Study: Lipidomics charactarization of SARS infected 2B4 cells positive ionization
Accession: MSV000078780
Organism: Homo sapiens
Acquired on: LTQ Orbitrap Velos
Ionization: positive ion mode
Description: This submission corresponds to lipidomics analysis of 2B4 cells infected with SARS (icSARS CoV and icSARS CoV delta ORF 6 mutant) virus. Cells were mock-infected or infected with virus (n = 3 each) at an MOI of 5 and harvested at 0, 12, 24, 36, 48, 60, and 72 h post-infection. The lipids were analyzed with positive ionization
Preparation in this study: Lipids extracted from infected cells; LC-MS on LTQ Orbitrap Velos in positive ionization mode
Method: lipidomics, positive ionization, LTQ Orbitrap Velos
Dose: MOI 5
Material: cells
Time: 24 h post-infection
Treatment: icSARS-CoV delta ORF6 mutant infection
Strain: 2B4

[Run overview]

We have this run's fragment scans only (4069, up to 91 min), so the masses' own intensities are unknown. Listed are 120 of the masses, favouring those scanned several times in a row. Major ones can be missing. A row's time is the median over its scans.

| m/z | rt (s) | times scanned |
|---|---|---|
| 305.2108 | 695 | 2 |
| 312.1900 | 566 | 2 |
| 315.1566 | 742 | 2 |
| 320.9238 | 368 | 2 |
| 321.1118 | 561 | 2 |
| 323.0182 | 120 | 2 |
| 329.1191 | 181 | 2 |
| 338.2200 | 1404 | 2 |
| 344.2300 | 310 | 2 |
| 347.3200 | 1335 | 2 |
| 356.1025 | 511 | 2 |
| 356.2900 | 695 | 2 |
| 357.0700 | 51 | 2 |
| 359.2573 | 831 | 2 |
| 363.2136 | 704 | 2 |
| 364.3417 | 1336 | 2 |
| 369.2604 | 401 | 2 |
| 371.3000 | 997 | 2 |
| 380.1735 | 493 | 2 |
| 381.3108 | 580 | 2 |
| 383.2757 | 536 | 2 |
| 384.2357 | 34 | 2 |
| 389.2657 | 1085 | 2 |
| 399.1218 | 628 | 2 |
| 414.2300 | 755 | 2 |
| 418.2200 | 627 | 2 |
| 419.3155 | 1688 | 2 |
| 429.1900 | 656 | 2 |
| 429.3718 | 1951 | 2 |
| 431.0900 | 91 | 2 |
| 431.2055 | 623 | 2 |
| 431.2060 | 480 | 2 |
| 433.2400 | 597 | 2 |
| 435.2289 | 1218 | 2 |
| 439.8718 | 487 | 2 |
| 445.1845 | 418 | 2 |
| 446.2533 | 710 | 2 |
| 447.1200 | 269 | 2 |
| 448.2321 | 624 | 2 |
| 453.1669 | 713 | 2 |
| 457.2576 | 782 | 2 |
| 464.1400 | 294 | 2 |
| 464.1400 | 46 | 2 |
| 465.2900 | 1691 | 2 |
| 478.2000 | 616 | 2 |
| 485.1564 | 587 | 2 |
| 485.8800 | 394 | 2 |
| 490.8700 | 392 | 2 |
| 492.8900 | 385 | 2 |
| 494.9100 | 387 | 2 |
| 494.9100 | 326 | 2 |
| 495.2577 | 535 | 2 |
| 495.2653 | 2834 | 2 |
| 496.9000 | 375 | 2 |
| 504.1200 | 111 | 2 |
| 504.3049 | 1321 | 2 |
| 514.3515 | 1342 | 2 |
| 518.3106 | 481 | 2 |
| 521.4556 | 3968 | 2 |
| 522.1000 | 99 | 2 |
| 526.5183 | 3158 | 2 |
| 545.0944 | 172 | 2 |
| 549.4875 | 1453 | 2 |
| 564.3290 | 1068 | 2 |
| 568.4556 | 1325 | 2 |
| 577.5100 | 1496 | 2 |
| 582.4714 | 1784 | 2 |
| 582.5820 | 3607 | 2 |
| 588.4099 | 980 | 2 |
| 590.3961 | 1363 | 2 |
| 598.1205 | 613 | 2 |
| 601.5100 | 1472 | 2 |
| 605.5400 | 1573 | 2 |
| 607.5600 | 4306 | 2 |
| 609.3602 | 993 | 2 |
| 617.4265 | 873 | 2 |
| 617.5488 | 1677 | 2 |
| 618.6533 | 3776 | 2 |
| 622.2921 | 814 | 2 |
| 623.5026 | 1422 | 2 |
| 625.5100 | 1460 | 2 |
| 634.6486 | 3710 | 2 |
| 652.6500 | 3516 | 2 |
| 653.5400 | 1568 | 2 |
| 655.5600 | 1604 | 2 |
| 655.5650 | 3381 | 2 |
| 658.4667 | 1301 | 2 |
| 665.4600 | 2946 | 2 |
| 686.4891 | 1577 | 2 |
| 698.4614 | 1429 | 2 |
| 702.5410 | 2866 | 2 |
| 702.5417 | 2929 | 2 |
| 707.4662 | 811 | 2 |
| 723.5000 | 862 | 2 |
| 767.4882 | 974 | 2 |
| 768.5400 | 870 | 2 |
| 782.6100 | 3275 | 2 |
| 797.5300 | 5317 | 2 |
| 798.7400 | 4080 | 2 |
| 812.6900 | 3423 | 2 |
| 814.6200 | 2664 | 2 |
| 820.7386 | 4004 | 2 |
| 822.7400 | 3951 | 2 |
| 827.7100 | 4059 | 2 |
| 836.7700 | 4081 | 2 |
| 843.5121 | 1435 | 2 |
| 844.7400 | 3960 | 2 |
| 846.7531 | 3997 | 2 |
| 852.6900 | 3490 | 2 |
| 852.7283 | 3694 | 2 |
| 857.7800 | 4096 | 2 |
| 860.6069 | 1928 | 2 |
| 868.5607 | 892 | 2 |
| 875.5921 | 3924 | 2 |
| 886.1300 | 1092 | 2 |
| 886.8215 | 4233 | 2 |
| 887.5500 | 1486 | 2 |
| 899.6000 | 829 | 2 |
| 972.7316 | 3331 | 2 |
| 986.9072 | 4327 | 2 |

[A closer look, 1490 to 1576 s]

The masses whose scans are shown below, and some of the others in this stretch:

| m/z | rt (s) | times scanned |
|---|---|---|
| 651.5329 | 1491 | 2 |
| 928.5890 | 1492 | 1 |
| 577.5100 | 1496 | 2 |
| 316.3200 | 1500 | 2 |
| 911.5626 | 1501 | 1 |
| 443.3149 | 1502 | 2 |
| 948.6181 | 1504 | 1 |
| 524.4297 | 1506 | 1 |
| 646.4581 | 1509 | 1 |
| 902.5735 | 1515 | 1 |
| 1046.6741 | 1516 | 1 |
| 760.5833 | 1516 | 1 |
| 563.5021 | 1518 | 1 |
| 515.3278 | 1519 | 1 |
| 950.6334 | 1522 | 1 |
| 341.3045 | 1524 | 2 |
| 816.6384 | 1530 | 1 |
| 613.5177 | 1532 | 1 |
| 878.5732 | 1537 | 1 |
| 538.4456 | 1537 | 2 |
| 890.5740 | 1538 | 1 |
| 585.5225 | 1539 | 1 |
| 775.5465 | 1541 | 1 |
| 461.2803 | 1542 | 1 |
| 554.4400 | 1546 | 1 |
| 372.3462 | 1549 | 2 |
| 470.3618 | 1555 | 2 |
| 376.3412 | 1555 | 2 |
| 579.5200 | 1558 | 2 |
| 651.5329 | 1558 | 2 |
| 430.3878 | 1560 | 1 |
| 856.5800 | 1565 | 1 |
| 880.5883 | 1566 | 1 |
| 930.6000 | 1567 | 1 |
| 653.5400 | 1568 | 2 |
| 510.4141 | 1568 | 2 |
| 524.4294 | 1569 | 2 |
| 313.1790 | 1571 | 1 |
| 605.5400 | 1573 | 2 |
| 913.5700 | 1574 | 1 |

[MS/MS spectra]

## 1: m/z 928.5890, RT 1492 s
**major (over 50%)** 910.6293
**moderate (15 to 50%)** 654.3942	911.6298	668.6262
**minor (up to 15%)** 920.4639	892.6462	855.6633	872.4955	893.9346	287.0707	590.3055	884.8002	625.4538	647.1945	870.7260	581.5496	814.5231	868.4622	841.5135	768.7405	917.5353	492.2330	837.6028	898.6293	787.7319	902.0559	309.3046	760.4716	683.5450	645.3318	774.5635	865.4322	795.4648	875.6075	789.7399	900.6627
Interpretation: Best ion formula, uncertain: C49H87NO13P+.

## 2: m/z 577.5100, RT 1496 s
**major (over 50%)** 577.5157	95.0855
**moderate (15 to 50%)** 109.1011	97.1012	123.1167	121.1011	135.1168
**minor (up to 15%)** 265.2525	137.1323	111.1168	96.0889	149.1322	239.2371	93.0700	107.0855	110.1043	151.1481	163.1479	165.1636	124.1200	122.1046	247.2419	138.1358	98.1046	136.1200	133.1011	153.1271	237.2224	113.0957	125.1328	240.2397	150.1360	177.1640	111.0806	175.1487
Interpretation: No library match. No formula scored well. Fragments with one fitting formula: 165.1636 C12H21+, 163.1479 C12H19+, 151.1481 C11H19+, 149.1322 C11H17+, 137.1323 C10H17+, 135.1168 C10H15+, 123.1167 C9H15+, 121.1011 C9H13+, 111.1168 C8H15+, 109.1011 C8H13+, 107.0855 C8H11+, 97.1012 C7H13+, 95.0855 C7H11+, 93.0700 C7H9+.

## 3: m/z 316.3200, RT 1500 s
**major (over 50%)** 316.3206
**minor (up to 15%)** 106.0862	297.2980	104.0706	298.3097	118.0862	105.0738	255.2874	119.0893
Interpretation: Best ion formula, uncertain: C19H42NO2+. Confidence 0.89.
Assigned peaks:
316.3206 precursor
298.3097 C19H40NO+ loss of H2O
118.0862 C5H12NO2+
106.0862 C4H12NO2+
104.0706 C4H10NO2+

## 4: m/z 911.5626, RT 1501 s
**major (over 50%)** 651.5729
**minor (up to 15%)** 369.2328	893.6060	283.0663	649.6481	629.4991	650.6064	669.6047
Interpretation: Probably PI 40:6, C49H83O13P, as [M+H]+. A better scan would help confirm this. Confidence 0.74.
Assigned peaks:
651.5729 C44H75O3+
629.4991 C36H69O8+

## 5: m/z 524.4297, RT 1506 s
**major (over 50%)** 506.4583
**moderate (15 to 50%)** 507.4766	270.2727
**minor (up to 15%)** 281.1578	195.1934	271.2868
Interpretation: Ion formula C31H58NO5+; adduct and structure open. A better scan would help confirm this. Some main peaks are unassigned, so the spectrum may be mixed.

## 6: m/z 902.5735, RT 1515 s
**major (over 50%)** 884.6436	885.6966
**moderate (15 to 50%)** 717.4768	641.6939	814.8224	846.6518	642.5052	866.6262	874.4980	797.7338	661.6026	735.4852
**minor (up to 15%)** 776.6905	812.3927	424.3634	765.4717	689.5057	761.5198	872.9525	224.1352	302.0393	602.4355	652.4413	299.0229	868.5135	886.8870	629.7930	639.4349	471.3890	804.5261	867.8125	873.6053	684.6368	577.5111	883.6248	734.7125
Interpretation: Best ion formula, uncertain: C47H85NO13P+. Some main peaks are unassigned, so the spectrum may be mixed.

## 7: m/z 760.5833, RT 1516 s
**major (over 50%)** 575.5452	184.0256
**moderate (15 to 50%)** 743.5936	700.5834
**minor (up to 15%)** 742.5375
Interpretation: Best ion formula, uncertain: C42H83NO8P+. A better scan would help confirm this.

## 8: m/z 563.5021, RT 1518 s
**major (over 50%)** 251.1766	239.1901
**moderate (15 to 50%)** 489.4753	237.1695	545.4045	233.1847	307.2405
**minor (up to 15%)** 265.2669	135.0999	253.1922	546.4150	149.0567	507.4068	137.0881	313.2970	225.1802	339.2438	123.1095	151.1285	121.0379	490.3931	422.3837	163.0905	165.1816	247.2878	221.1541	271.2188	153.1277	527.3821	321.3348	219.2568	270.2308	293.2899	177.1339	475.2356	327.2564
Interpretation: Ion formula C36H67O4+; adduct and structure open. A better scan would help confirm this. Some main peaks are unassigned, so the spectrum may be mixed.

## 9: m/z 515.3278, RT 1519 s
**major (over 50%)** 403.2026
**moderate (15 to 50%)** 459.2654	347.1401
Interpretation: Ion C31H48O4P+, likely [M+H]+ of C31H47O4P; structure open. Confidence 0.85.
Assigned peaks:
459.2654 C27H40O4P+ loss of C4H8
403.2026 C23H32O4P+
347.1401 C19H24O4P+

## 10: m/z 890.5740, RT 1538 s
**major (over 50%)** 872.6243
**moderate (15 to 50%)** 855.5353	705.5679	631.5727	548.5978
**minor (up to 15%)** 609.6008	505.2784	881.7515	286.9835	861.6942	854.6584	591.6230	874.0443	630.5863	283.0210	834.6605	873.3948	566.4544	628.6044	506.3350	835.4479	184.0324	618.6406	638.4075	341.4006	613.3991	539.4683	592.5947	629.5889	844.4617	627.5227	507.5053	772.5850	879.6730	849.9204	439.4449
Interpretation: Best ion formula, uncertain: C46H85NO13P+.

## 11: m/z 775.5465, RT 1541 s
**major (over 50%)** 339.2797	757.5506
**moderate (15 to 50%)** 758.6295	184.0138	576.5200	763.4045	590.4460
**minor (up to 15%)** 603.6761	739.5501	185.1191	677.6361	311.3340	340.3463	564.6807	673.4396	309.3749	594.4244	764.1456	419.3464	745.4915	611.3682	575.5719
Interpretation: Best ion formula, uncertain: C42H80O10P+. A better scan would help confirm this.

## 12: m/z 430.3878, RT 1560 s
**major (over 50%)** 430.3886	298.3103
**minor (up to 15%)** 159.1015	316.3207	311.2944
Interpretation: Best ion formula, uncertain: C25H52NO4+. Confidence 0.79.
Assigned peaks:
430.3886 precursor
316.3207 C19H42NO2+
311.2944 C20H39O2+
298.3103 C19H40NO+
159.1015 C8H15O3+

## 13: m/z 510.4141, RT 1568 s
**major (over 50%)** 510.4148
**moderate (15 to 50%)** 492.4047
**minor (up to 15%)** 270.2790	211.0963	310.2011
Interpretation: Ion formula C30H56NO5+; adduct and structure open. Confidence 0.98.
Assigned peaks:
510.4148 precursor
492.4047 C30H54NO4+ loss of H2O
270.2790 C17H36NO+
211.0963 C11H15O4+

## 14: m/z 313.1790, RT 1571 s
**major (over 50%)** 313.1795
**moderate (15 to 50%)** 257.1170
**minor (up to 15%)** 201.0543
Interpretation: Ion formula C20H25O3+; adduct and structure open. Confidence 1.00.
Assigned peaks:
313.1795 precursor
257.1170 C16H17O3+ loss of C4H8
201.0543 C12H9O3+

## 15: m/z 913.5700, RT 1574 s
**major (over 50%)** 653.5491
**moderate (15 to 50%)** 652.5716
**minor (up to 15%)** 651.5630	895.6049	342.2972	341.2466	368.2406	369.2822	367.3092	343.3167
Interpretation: Tentatively the lipid PI 40:6 (C49H83O13P, [M+H]+). What was isolated is the M+2 isotope of that ion. Confidence 0.54.

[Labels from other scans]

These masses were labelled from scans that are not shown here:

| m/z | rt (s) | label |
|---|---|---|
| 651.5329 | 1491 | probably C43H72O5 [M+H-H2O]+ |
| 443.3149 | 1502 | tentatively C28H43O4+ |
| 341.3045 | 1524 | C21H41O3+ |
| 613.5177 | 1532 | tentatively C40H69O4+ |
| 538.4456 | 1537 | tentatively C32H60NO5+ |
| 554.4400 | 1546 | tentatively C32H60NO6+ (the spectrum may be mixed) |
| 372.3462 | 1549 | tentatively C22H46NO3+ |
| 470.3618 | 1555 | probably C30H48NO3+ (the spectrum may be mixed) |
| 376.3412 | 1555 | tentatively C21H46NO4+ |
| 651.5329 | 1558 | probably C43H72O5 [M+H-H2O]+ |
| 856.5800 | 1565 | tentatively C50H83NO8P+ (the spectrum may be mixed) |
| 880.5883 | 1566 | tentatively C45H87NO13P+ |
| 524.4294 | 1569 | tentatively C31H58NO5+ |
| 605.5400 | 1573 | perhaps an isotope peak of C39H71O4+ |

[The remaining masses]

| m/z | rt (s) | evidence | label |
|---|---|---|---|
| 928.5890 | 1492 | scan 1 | tentatively C49H87NO13P+ |
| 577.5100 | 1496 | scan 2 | unknown |
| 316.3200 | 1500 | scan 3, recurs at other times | tentatively C19H42NO2+ (perhaps background, or a peak's tail) |
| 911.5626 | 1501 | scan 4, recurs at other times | likely PI 40:6, C49H83O13P [M+H]+ (perhaps background, or a peak's tail) |
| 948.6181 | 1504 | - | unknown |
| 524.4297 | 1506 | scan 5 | probably C31H58NO5+ (the spectrum may be mixed) |
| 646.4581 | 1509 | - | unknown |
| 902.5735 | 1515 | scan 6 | tentatively C47H85NO13P+ (the spectrum may be mixed) |
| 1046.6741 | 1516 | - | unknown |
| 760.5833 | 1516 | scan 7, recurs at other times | tentatively C42H83NO8P+ (perhaps background, or a peak's tail) |
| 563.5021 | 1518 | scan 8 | probably C36H67O4+ (the spectrum may be mixed) |
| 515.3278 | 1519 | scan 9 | probably C31H47O4P [M+H]+ |
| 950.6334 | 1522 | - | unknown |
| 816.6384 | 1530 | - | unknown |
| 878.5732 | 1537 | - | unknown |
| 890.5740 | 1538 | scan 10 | tentatively C46H85NO13P+ |
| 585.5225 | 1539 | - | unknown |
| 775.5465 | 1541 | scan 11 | tentatively C42H80O10P+ |
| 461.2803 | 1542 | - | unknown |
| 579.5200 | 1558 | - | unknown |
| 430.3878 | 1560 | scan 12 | tentatively C25H52NO4+ |
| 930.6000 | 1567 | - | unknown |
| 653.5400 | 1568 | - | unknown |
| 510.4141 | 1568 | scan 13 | C30H56NO5+ |
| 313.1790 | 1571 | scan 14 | C20H25O3+ |
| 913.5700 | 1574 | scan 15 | perhaps an isotope peak of C49H84O13P+ |